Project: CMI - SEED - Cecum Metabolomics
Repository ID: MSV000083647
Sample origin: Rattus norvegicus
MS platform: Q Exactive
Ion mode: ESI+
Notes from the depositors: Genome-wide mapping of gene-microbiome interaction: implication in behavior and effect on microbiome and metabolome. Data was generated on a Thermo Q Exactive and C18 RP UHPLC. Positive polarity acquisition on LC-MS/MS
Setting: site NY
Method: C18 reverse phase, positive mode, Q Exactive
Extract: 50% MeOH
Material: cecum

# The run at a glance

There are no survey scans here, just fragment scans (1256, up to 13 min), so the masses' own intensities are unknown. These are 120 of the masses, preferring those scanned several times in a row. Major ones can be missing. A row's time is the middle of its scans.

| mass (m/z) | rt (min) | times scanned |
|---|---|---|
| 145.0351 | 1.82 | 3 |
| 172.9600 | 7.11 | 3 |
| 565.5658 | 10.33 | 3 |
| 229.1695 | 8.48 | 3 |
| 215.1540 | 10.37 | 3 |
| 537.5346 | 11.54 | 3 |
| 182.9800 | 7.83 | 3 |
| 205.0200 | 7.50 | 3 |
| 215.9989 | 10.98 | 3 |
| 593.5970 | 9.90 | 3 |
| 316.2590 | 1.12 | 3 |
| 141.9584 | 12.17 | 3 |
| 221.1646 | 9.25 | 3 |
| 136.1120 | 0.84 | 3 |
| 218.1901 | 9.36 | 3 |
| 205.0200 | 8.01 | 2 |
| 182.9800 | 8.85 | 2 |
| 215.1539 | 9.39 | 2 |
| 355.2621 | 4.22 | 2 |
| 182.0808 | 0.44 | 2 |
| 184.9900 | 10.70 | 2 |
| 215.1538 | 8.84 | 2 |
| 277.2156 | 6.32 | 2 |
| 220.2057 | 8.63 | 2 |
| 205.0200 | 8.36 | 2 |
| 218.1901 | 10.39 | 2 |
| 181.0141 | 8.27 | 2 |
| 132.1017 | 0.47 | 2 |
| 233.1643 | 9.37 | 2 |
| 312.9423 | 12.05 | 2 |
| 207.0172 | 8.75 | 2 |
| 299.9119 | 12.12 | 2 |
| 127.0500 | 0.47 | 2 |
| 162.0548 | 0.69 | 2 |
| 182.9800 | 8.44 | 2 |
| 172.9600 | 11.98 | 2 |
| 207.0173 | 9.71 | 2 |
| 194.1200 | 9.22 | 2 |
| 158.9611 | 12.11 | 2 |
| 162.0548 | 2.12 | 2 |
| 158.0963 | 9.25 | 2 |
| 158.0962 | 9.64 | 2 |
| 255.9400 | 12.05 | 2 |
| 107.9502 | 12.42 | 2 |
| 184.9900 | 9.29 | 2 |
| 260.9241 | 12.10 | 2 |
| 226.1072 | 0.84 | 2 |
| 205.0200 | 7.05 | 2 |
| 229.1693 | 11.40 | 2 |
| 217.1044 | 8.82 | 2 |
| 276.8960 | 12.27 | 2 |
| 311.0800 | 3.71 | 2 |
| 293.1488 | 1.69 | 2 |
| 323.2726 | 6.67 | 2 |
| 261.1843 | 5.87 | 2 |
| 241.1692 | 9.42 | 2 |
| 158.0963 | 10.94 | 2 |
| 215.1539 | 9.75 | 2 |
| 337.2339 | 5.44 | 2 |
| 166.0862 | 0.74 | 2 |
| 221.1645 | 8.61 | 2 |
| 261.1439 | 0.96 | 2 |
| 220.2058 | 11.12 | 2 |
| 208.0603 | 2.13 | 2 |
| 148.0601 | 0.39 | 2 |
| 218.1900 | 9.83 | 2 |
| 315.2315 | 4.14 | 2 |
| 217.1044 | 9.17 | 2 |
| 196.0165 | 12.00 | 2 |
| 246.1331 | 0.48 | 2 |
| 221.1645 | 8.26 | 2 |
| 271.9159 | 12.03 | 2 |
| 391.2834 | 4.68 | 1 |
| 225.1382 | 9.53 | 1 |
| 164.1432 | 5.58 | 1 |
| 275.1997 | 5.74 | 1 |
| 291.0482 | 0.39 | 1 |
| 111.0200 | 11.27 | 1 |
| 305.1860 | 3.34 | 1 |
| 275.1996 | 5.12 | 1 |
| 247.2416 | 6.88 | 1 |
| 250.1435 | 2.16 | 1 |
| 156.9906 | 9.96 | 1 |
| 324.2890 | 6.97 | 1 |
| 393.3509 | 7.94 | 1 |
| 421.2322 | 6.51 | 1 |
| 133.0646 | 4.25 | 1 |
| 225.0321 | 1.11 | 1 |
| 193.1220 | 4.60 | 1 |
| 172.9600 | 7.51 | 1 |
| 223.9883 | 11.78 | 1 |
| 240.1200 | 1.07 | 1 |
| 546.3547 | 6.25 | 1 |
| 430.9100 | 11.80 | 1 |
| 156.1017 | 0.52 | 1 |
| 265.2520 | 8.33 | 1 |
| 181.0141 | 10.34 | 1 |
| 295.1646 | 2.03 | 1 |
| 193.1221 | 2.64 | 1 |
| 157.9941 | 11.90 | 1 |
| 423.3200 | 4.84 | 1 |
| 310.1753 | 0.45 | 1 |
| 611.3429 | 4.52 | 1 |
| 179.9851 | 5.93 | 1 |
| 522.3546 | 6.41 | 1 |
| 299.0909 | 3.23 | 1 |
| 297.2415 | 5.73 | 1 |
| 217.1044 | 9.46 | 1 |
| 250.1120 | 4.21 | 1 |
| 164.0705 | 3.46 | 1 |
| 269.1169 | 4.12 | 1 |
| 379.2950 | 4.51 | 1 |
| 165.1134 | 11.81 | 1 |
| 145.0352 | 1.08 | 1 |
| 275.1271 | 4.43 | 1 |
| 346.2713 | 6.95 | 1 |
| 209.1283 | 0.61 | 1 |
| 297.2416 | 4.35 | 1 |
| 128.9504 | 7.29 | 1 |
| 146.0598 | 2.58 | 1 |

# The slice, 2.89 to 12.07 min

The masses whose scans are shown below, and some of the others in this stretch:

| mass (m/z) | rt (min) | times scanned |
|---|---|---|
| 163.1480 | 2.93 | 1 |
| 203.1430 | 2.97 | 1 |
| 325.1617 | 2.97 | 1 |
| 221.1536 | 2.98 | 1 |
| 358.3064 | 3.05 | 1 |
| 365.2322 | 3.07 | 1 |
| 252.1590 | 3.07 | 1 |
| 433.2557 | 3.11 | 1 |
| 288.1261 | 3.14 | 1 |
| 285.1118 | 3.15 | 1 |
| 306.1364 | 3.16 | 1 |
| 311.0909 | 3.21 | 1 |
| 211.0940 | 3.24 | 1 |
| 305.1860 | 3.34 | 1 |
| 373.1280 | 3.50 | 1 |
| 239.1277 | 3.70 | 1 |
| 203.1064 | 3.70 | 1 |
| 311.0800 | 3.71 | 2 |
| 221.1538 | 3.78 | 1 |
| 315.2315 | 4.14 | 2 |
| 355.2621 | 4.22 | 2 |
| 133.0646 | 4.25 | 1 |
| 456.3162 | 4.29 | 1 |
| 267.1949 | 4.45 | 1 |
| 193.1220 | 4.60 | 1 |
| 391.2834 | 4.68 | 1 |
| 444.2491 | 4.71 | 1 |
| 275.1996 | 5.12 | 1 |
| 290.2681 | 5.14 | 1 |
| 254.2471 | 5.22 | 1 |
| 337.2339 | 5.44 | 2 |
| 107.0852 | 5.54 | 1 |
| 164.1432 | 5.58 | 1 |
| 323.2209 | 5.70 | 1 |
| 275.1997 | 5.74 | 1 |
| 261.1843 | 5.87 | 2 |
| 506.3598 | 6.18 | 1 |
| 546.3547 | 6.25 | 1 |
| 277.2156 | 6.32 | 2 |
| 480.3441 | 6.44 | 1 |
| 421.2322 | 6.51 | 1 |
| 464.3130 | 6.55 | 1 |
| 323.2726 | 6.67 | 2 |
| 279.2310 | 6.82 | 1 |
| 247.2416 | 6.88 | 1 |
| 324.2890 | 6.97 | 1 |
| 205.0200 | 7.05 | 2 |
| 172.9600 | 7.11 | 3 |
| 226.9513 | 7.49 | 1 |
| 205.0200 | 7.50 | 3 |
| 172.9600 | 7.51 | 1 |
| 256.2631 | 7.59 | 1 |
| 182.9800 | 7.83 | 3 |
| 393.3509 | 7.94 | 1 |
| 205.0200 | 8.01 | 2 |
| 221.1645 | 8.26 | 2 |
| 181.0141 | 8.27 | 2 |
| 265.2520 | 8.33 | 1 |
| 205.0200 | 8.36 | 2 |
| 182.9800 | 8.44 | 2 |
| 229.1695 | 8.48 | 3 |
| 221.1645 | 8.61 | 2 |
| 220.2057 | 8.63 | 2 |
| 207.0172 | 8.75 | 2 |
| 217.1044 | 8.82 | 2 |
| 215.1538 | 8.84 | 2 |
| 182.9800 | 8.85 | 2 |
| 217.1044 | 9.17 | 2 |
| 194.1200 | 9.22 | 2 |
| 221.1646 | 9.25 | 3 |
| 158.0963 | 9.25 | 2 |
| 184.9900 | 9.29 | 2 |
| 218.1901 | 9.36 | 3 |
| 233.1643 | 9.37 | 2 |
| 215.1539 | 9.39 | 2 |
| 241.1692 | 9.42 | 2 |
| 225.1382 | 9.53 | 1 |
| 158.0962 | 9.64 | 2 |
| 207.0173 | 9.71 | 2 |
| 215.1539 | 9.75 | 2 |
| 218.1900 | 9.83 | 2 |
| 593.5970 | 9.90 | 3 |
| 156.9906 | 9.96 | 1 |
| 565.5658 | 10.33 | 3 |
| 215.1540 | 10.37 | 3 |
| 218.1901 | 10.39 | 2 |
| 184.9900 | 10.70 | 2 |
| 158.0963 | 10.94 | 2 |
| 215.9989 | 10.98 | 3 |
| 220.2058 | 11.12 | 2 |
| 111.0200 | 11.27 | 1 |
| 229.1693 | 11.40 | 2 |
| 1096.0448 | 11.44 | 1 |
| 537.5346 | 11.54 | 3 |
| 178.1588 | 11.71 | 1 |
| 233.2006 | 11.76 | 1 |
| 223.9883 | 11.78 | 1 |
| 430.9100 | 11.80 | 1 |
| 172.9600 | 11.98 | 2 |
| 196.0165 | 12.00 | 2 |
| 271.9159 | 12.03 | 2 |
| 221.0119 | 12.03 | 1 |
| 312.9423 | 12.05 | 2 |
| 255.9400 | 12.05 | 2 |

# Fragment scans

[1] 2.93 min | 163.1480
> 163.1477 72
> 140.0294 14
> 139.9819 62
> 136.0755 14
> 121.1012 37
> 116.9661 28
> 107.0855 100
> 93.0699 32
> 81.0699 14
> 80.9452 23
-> Ion formula C12H19+; adduct and structure open.
Peak assignments:
- 81.0699 C6H9+ loss of C6H10
- 93.0699 C7H9+ loss of C5H10
- 107.0855 C8H11+ loss of C4H8
- 121.1012 C9H13+ loss of C3H6
- 163.1477 precursor

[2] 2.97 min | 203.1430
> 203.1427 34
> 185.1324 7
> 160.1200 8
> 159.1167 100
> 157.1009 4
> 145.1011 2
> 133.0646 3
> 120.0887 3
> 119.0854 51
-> Ion formula C14H19O+; adduct and structure open.
Peak assignments:
- 119.0854 C9H11+ loss of C5H8O
- 157.1009 C12H13+ loss of C2H6O
- 159.1167 C12H15+ loss of C2H4O
- 185.1324 C14H17+ loss of H2O
- 203.1427 precursor

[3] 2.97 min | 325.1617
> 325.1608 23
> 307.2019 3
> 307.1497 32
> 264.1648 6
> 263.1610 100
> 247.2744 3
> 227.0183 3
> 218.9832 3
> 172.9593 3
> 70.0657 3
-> Ion C15H26NaO6+, likely [M+Na]+ of C15H26O6; structure open.
Peak assignments:
- 263.1610 C14H24NaO3+ loss of CH2O3
- 325.1608 precursor

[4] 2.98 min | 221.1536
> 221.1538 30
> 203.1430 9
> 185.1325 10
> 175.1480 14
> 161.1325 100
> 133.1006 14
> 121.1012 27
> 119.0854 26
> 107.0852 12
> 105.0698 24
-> Ion formula C14H21O2+; adduct and structure open.
Peak assignments:
- 105.0698 C8H9+ loss of C6H12O2
- 107.0852 C8H11+ loss of C6H10O2
- 119.0854 C9H11+ loss of C5H10O2
- 121.1012 C9H13+ loss of C5H8O2
- 133.1006 C10H13+ loss of C4H8O2
- 161.1325 C12H17+ loss of C2H4O2
- 175.1480 C13H19+ loss of CH2O2
- 185.1325 C14H17+ loss of 2 H2O
- 203.1430 C14H19O+ loss of H2O
- 221.1538 precursor

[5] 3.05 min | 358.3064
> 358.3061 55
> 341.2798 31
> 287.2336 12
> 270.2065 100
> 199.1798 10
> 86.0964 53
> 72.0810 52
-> Ion C19H40N3O3+, likely [M+H]+ of C19H39N3O3; structure open.
Peak assignments:
- 72.0810 C4H10N+
- 86.0964 C5H12N+
- 199.1798 C11H23N2O+ loss of C8H17NO2
- 270.2065 C15H28NO3+ loss of C4H12N2
- 287.2336 C15H31N2O3+ loss of C4H9N
- 341.2798 C19H37N2O3+ loss of NH3
- 358.3061 precursor
Chance of each structure for C19H39N3O3 [M+H]+:
- NCCCCNCCCNC(=O)CCCCCCCCCCC(=O)O (in silico) 14%
- NCCCNCCCCNC(=O)CCCCCCCCCCC(=O)O (in silico) 3%
- something else 83%

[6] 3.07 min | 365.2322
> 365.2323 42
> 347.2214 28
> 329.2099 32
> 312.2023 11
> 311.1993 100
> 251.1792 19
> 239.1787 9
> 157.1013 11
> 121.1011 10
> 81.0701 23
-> Ion C21H33O5+, likely [M+H]+ of C21H32O5; structure open.
Peak assignments:
- 81.0701 C6H9+
- 121.1011 C9H13+
- 157.1013 C12H13+
- 239.1787 C18H23+
- 251.1792 C19H23+
- 311.1993 C21H27O2+ loss of 3 H2O
- 329.2099 C21H29O3+ loss of 2 H2O
- 347.2214 C21H31O4+ loss of H2O
- 365.2323 precursor
Chance of each structure for C21H32O5 [M+H]+:
- 3a,11b,21-Trihydroxy-20-oxo-5b-pregnan-18-al, CC12CCC(O)CC1CCC1C2C(O)CC2(C=O)C(C(=O)CO)CCC12 27%
- Tetrahydrocortisone, CC12CCC(O)CC1CCC1C2C(=O)CC2(C)C1CCC2(O)C(=O)CO 16%
- Tetrahydroaldosterone, CC12CCC(O)CC1CCC1C2C2CC3(C(O)O2)C(C(=O)CO)CCC13 5%
- something else 52%

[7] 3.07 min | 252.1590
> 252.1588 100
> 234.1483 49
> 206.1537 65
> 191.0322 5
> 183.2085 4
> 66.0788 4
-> Ion C14H22NO3+, likely [M+H]+ of C14H21NO3; structure open.
Peak assignments:
- 206.1537 C13H20NO+ loss of CH2O2
- 234.1483 C14H20NO2+ loss of H2O
- 252.1588 precursor
Chance of each structure for C14H21NO3 [M+H]+:
- CCN1C(=O)C2C3CC4C(OC1(C(C)C)C42)C3O 5%
- 8-(5-hydroxy-6-methyl-2-pyridinyl)octanoic acid, Cc1nc(CCCCCCCC(=O)O)ccc1O 4%
- CC=C1C(=O)C(=C(O)C(C)CCCC)C(=O)N1C (in silico) 3%
- something else 88%

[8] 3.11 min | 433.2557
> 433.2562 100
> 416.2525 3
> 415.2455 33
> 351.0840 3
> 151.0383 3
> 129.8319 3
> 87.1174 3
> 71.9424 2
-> Ion formula C23H38NaO6+; adduct and structure open.
Peak assignments:
- 87.1174 C6H15+
- 151.0383 C8H7O3+
- 415.2455 C23H36NaO5+ loss of H2O
- 433.2562 precursor

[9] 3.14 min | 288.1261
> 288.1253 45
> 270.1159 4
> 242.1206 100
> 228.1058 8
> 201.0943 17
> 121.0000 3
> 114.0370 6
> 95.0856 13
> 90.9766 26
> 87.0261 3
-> Ion formula probably C13H22NO4S+.
Peak assignments:
- 95.0856 C7H11+ loss of C6H11NO4S
- 114.0370 C5H8NS+ loss of C8H14O4
- 201.0943 C10H17O2S+ loss of C3H5NO2
- 228.1058 C11H18NO2S+ loss of C2H4O2
- 242.1206 C12H20NO2S+ loss of CH2O2
- 288.1253 precursor

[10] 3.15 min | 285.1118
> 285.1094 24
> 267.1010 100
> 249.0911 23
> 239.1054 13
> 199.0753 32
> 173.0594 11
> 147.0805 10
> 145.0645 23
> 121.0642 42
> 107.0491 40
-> Ion C17H17O4+, likely [M+H]+ of C17H16O4; structure open.
Peak assignments:
- 107.0491 C7H7O+ loss of C10H10O3
- 121.0642 C8H9O+ loss of C9H8O3
- 145.0645 C10H9O+ loss of C7H8O3
- 147.0805 C10H11O+ loss of C7H6O3
- 173.0594 C11H9O2+ loss of C6H8O2
- 199.0753 C13H11O2+ loss of C4H6O2
- 239.1054 C16H15O2+ loss of CH2O2
- 249.0911 C17H13O2+ loss of 2 H2O
- 267.1010 C17H15O3+ loss of H2O
- 285.1094 precursor

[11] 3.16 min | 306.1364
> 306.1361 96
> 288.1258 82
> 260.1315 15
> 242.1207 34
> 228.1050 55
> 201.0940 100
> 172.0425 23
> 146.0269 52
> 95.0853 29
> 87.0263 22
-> Ion C13H24NO5S+, likely [M+H]+ of C13H23NO5S; structure open. Class: Carboxylic acids and derivatives.
Peak assignments:
- 87.0263 C4H7S+
- 95.0853 C7H11+
- 146.0269 C5H8NO2S+ loss of C8H16O3
- 172.0425 C7H10NO2S+ loss of C6H14O3
- 201.0940 C10H17O2S+ loss of C3H7NO3
- 228.1050 C11H18NO2S+ loss of C2H6O3
- 242.1207 C12H20NO2S+ loss of CH2O2 + H2O
- 260.1315 C12H22NO3S+ loss of CH2O2
- 288.1258 C13H22NO4S+ loss of H2O
- 306.1361 precursor

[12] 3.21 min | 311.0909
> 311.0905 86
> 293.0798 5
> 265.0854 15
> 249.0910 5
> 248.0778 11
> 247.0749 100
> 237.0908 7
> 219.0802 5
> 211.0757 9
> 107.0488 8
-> Ion C18H15O5+, likely [M+H]+ of C18H14O5; structure open.
Peak assignments:
- 107.0488 C7H7O+
- 211.0757 C14H11O2+ loss of C4H4O3
- 219.0802 C16H11O+ loss of C2H4O4
- 237.0908 C16H13O2+ loss of C2H2O3
- 247.0749 C17H11O2+ loss of CH2O2 + H2O
- 249.0910 C17H13O2+ loss of CH2O3
- 265.0854 C17H13O3+ loss of CH2O2
- 293.0798 C18H13O4+ loss of H2O
- 311.0905 precursor

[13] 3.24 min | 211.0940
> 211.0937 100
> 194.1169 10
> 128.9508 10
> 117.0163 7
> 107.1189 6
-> Ion formula probably C9H16NaO4+. A better scan would help confirm this.

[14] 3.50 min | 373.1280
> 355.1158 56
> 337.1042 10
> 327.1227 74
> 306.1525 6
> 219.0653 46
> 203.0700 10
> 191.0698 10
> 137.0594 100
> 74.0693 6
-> Ion formula C20H21O7+; adduct and structure open.
Peak assignments:
- 137.0594 C8H9O2+
- 191.0698 C11H11O3+ loss of C9H10O4
- 203.0700 C12H11O3+ loss of C8H10O4
- 219.0653 C12H11O4+ loss of C8H10O3
- 327.1227 C19H19O5+ loss of CH2O2
- 355.1158 C20H19O6+ loss of H2O

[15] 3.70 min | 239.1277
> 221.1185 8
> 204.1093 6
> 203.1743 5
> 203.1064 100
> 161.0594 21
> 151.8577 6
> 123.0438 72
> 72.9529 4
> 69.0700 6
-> Ion C13H19O4+, likely [M+H]+ of C13H18O4; structure open.
Peak assignments:
- 69.0700 C5H9+ loss of C8H10O4
- 123.0438 C7H7O2+ loss of C6H12O2
- 161.0594 C10H9O2+
- 203.1064 C13H15O2+ loss of 2 H2O
Chance of each structure for C13H18O4 [M+H]+:
- 7-(3,5-dihydroxyphenyl)heptanoic acid, O=C(O)CCCCCCc1cc(O)cc(O)c1 (in silico) 19%
- something else 81%

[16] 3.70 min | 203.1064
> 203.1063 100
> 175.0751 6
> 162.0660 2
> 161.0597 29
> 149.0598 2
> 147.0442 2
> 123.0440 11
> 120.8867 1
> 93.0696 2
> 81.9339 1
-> Comes out with scan 15, and together they fit one molecule, C13H18O4, as [M+H]+ there and [M+H-2H2O]+ here. That would make the ion C13H15O2+.
Peak assignments:
- 93.0696 C7H9+ loss of C6H6O2
- 123.0440 C7H7O2+ loss of C6H8
- 147.0442 C9H7O2+ loss of C4H8
- 149.0598 C9H9O2+ loss of C4H6
- 161.0597 C10H9O2+ loss of C3H6
- 175.0751 C11H11O2+ loss of C2H4
- 203.1063 precursor

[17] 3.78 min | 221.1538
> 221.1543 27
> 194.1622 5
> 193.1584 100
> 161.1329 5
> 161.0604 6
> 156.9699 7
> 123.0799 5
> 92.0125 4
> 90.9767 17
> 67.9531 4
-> Ion formula probably C14H21O2+.
Peak assignments:
- 123.0799 C8H11O+ loss of C6H10O
- 161.1329 C12H17+ loss of C2H4O2
- 193.1584 C13H21O+ loss of CO
- 221.1543 precursor

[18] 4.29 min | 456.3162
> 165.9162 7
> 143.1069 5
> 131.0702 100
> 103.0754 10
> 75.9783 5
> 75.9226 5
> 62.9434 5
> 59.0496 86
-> Ion C21H46NO9+, likely [M+NH4]+ of C21H42O9; structure open.
Peak assignments:
- 59.0496 C3H7O+
- 103.0754 C5H11O2+
- 131.0702 C6H11O3+
- 143.1069 C8H15O2+
Chance of each structure for C21H42O9 [M+NH4]+:
- CC(O)COC(C)COC(C)COC(C)COC(C)COC(C)COC(C)C(=O)O (in silico) 15%
- CC(O)COC(C)COC(C)COC(C)COC(C)COC(C)COCCC(=O)O 5%
- something else 80%

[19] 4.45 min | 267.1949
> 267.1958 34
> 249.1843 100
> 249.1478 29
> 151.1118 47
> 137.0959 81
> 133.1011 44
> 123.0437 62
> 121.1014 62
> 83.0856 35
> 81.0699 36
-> Ion formula C16H27O3+; adduct and structure open.
Peak assignments:
- 81.0699 C6H9+ loss of C10H18O3
- 83.0856 C6H11+ loss of C10H16O3
- 121.1014 C9H13+ loss of C7H14O3
- 123.0437 C7H7O2+ loss of C9H20O
- 133.1011 C10H13+ loss of C6H14O3
- 137.0959 C9H13O+ loss of C7H14O2
- 151.1118 C10H15O+ loss of C6H12O2
- 249.1843 C16H25O2+ loss of H2O
- 267.1958 precursor

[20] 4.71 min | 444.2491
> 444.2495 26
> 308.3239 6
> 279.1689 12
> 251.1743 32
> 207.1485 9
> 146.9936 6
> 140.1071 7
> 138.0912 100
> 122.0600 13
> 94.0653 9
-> Formula candidates: C24H34N3O5+, score 0.61. If right, neutral C24H33N3O5, [M+H]+. Assuming C24H34N3O5+: assigned ions: 279.1689 C15H23N2O3+, 251.1743 C14H23N2O2+, 207.1485 C12H19N2O+, 140.1071 C8H14NO+, 138.0912 C8H12NO+, 122.0600 C7H8NO+, 94.0653 C6H8N+. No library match.

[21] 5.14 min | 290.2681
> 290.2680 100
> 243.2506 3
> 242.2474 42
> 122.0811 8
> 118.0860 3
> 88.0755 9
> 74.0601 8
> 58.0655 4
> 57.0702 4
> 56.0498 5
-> Ion formula C16H36NO3+; adduct and structure open. Class: Organonitrogen compounds.
Peak assignments:
- 56.0498 C3H6N+
- 57.0702 C4H9+
- 58.0655 C3H8N+
- 74.0601 C3H8NO+
- 88.0755 C4H10NO+
- 118.0860 C5H12NO2+ loss of C11H24O
- 122.0811 C4H12NO3+ loss of C12H24
- 242.2474 C15H32NO+ loss of CH4O2
- 290.2680 precursor

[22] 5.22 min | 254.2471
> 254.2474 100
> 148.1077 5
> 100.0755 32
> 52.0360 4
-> Ion formula C16H32NO+; adduct and structure open.
Peak assignments:
- 100.0755 C5H10NO+ loss of C11H22
- 254.2474 precursor

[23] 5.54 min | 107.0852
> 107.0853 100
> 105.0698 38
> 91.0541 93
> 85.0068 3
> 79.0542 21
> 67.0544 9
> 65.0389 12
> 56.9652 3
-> Ion formula C8H11+; adduct and structure open.
Peak assignments:
- 65.0389 C5H5+ loss of C3H6
- 67.0544 C5H7+ loss of C3H4
- 79.0542 C6H7+ loss of C2H4
- 91.0541 C7H7+ loss of CH4
- 107.0853 precursor

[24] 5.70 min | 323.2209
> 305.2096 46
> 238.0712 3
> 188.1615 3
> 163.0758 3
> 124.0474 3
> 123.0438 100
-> Ion C19H31O4+, likely [M+H]+ of C19H30O4; structure open.
Peak assignments:
- 123.0438 C7H7O2+
- 305.2096 C19H29O3+ loss of H2O
Chance of each structure for C19H30O4 [M+H]+:
- O=C(O)CCCCCCCCCCCCc1cc(O)cc(O)c1 (in silico) 17%
- something else 83%

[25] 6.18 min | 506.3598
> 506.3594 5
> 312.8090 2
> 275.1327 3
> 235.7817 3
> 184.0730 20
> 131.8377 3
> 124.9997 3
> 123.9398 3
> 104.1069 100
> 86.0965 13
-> Likely the lipid LPC O-18:2 (C26H52NO6P, [M+H]+).
Peak assignments:
- 86.0965 C5H12N+
- 104.1069 C5H14NO+
- 184.0730 C5H15NO4P+
- 506.3594 precursor

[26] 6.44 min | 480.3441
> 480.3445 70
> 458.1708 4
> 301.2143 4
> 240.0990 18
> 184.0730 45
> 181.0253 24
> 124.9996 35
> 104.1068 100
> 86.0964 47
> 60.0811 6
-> Ion C24H51NO6P+, likely [M+H]+ of C24H50NO6P; structure open. Class: Glycerophospholipids.
Peak assignments:
- 60.0811 C3H10N+
- 86.0964 C5H12N+
- 104.1068 C5H14NO+
- 124.9996 C2H6O4P+
- 181.0253 C5H10O5P+
- 184.0730 C5H15NO4P+
- 240.0990 C8H19NO5P+
- 480.3445 precursor

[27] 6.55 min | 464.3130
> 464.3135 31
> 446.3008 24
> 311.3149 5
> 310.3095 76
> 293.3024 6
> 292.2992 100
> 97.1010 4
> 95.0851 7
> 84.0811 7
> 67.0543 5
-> Ion C23H47NO6P+, likely [M+H]+ of C23H46NO6P; structure open.
Peak assignments:
- 67.0543 C5H7+
- 84.0811 C5H10N+
- 95.0851 C7H11+
- 97.1010 C7H13+
- 292.2992 C20H38N+ loss of C3H9O6P
- 310.3095 C20H40NO+ loss of C3H7O5P
- 446.3008 C23H45NO5P+ loss of H2O
- 464.3135 precursor
Chance of each structure for C23H46NO6P [M+H]+:
- CCCCCC=CCC=CCCCCCCCCNCCOP(=O)(O)OCC(O)CO (in silico) 13%
- something else 87%

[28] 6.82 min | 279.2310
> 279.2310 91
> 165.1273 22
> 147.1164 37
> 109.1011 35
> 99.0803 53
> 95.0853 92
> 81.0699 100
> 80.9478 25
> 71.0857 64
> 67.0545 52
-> Ion formula C18H31O2+; adduct and structure open. Class: Fatty Acyls.
Peak assignments:
- 67.0545 C5H7+
- 71.0857 C5H11+
- 81.0699 C6H9+ loss of C12H22O2
- 95.0853 C7H11+ loss of C11H20O2
- 99.0803 C6H11O+ loss of C12H20O
- 109.1011 C8H13+ loss of C10H18O2
- 147.1164 C11H15+ loss of C7H16O2
- 165.1273 C11H17O+ loss of C7H14O
- 279.2310 precursor

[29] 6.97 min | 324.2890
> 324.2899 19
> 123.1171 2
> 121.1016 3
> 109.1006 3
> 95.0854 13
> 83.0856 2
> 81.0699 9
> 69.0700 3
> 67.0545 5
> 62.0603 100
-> Lipid NAE 18:2 (C20H37NO2, [M+H]+); chains and positions are not fixed.
Peak assignments:
- 62.0603 C2H8NO+
- 67.0545 C5H7+
- 81.0699 C6H9+
- 95.0854 C7H11+
- 324.2899 precursor

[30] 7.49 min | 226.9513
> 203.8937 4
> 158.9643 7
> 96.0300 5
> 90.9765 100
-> Reads as salt cluster ion.

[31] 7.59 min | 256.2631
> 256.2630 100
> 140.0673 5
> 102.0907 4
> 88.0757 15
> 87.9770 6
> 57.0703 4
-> Ion C16H34NO+, likely [M+H]+ of C16H33NO; structure open.
Peak assignments:
- 57.0703 C4H9+ loss of C12H25NO
- 88.0757 C4H10NO+ loss of C12H24
- 102.0907 C5H12NO+ loss of C11H22
- 256.2630 precursor
Chance of each structure for C16H33NO [M+H]+:
- 4-Dodecylmorpholine, CCCCCCCCCCCCN1CCOCC1 46%
- Palmitamide, CCCCCCCCCCCCCCCC(N)=O 14%
- something else 40%

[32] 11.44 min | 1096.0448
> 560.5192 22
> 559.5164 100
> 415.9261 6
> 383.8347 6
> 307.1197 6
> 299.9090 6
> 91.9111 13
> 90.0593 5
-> Ion formula probably C68H136N4NaO4+. This ion alone may not settle the call. Much of the strong signal is not assigned to this ion.

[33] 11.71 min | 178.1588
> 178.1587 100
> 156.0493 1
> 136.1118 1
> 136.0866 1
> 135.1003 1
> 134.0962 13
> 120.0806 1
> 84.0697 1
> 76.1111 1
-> Ion formula C12H20N+; adduct and structure open.
Peak assignments:
- 120.0806 C8H10N+ loss of C4H10
- 134.0962 C9H12N+ loss of C3H8
- 136.1118 C9H14N+ loss of C3H6
- 178.1587 precursor

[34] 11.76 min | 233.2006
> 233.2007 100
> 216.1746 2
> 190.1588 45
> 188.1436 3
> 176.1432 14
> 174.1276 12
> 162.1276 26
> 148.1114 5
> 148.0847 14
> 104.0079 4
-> Ion C15H25N2+, likely [M+H]+ of C15H24N2; structure open.
Peak assignments:
- 148.1114 C10H14N+ loss of C5H11N
- 162.1276 C11H16N+ loss of C4H9N
- 174.1276 C12H16N+ loss of C3H9N
- 176.1432 C12H18N+ loss of C3H7N
- 188.1436 C13H18N+ loss of C2H7N
- 190.1588 C13H20N+ loss of C2H5N
- 216.1746 C15H22N+ loss of NH3
- 233.2007 precursor

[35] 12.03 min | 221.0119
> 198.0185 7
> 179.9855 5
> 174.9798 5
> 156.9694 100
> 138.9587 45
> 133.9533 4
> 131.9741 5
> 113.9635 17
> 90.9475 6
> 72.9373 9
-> Reads as inorganic or metal-containing ion.

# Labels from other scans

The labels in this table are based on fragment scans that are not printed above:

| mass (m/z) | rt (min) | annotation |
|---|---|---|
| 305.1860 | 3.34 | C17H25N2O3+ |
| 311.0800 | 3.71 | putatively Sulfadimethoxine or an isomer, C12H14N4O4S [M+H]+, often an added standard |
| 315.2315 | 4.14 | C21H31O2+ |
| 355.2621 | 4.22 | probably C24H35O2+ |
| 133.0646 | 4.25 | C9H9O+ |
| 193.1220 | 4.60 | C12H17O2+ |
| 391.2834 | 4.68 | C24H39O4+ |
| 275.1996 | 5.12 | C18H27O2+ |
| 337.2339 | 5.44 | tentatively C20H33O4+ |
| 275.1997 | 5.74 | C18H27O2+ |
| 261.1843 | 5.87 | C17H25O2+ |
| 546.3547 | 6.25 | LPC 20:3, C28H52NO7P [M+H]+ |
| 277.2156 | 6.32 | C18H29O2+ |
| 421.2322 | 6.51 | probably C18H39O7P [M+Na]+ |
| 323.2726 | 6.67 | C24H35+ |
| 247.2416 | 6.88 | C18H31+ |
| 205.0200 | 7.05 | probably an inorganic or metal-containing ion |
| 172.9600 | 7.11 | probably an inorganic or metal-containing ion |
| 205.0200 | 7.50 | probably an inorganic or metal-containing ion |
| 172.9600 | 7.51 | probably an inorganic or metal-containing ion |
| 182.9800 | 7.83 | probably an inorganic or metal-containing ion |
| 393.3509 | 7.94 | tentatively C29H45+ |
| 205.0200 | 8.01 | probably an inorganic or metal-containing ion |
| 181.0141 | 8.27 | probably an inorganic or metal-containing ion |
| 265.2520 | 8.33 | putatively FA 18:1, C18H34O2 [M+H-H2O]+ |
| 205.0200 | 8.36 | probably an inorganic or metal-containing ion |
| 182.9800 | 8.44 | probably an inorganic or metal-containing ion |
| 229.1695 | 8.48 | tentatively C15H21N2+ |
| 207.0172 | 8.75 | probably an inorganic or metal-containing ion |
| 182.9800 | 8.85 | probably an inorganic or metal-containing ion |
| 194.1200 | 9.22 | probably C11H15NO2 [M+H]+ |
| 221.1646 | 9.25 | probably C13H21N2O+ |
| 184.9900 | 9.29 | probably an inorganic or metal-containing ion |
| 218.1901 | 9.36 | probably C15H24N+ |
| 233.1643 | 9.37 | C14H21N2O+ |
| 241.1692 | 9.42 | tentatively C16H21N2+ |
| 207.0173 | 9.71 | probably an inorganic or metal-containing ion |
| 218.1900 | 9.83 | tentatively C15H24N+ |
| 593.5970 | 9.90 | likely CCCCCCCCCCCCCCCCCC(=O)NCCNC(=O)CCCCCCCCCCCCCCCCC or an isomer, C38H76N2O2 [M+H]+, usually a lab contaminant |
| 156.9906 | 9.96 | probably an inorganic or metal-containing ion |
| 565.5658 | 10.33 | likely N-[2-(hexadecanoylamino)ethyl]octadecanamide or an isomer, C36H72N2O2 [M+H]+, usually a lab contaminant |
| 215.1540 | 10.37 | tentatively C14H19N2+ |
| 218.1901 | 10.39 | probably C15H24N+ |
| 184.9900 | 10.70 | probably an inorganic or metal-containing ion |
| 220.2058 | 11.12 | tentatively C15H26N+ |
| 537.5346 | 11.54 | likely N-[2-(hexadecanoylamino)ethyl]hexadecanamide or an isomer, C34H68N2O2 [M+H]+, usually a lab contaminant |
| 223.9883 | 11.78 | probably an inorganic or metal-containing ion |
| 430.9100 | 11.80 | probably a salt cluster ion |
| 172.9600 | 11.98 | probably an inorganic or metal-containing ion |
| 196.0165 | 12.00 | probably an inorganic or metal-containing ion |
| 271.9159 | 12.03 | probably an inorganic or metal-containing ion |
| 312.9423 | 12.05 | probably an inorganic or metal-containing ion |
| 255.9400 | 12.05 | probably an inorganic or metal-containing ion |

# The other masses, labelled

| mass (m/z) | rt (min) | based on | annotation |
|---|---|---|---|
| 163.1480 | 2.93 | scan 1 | C12H19+ |
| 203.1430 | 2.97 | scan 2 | C14H19O+ |
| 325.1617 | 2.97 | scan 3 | probably C15H26O6 [M+Na]+ |
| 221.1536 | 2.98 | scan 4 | C14H21O2+ |
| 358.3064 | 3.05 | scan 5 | probably C19H39N3O3 [M+H]+ |
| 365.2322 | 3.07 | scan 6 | probably C21H32O5 [M+H]+ |
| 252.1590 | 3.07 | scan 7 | probably C14H21NO3 [M+H]+ |
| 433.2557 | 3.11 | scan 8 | C23H38NaO6+ |
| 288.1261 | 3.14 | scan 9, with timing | probably [M+H-H2O]+ of the molecule that gives 306.1364 (C13H23NO5S) |
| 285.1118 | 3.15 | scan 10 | probably C17H16O4 [M+H]+ |
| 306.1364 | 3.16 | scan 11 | probably C13H23NO5S [M+H]+ |
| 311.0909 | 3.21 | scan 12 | probably C18H14O5 [M+H]+ |
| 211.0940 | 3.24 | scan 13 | tentatively C9H16NaO4+ |
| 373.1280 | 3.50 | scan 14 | C20H21O7+ |
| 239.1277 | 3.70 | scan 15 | probably C13H18O4 [M+H]+ |
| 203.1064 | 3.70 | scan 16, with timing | probably [M+H-2H2O]+ of the molecule that gives 239.1277 (C13H18O4) |
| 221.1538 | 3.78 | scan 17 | tentatively C14H21O2+ |
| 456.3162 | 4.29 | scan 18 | probably C21H42O9 [M+NH4]+ |
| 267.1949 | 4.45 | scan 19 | C16H27O3+ |
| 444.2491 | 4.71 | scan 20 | no label |
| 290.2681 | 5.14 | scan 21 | C16H36NO3+ |
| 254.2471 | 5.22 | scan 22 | C16H32NO+ |
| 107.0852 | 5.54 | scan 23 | C8H11+ |
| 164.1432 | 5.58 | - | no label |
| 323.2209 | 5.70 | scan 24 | probably C19H30O4 [M+H]+ |
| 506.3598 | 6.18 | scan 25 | likely LPC O-18:2, C26H52NO6P [M+H]+ |
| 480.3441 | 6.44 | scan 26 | probably C24H50NO6P [M+H]+ |
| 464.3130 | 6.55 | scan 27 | probably C23H46NO6P [M+H]+ |
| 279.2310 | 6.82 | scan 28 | C18H31O2+ |
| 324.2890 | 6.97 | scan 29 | NAE 18:2, C20H37NO2 [M+H]+ |
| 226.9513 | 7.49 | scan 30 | probably a salt cluster ion |
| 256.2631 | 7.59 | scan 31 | probably C16H33NO [M+H]+ |
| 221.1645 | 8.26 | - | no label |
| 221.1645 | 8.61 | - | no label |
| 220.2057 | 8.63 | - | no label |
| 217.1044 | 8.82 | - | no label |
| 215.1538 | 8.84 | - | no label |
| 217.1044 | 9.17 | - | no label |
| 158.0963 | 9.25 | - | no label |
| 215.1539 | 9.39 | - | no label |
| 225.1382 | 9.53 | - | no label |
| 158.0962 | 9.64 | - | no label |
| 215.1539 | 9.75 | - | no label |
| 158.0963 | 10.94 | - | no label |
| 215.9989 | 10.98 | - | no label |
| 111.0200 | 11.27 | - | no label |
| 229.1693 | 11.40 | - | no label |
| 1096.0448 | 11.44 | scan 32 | tentatively C68H136N4NaO4+ (the spectrum may be mixed) |
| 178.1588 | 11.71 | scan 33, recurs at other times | C12H20N+ (perhaps background, or a peak's tail) |
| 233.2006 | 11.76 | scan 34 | probably C15H24N2 [M+H]+ |
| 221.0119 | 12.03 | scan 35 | probably an inorganic or metal-containing ion |

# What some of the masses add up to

- At 3.16 min, 2 masses probably come from one molecule, C13H23NO5S: 306.1364 [M+H]+ and 288.1261 [M+H-H2O]+.
- At 3.70 min, 2 masses probably come from one molecule, C13H18O4: 239.1277 [M+H]+ and 203.1064 [M+H-2H2O]+.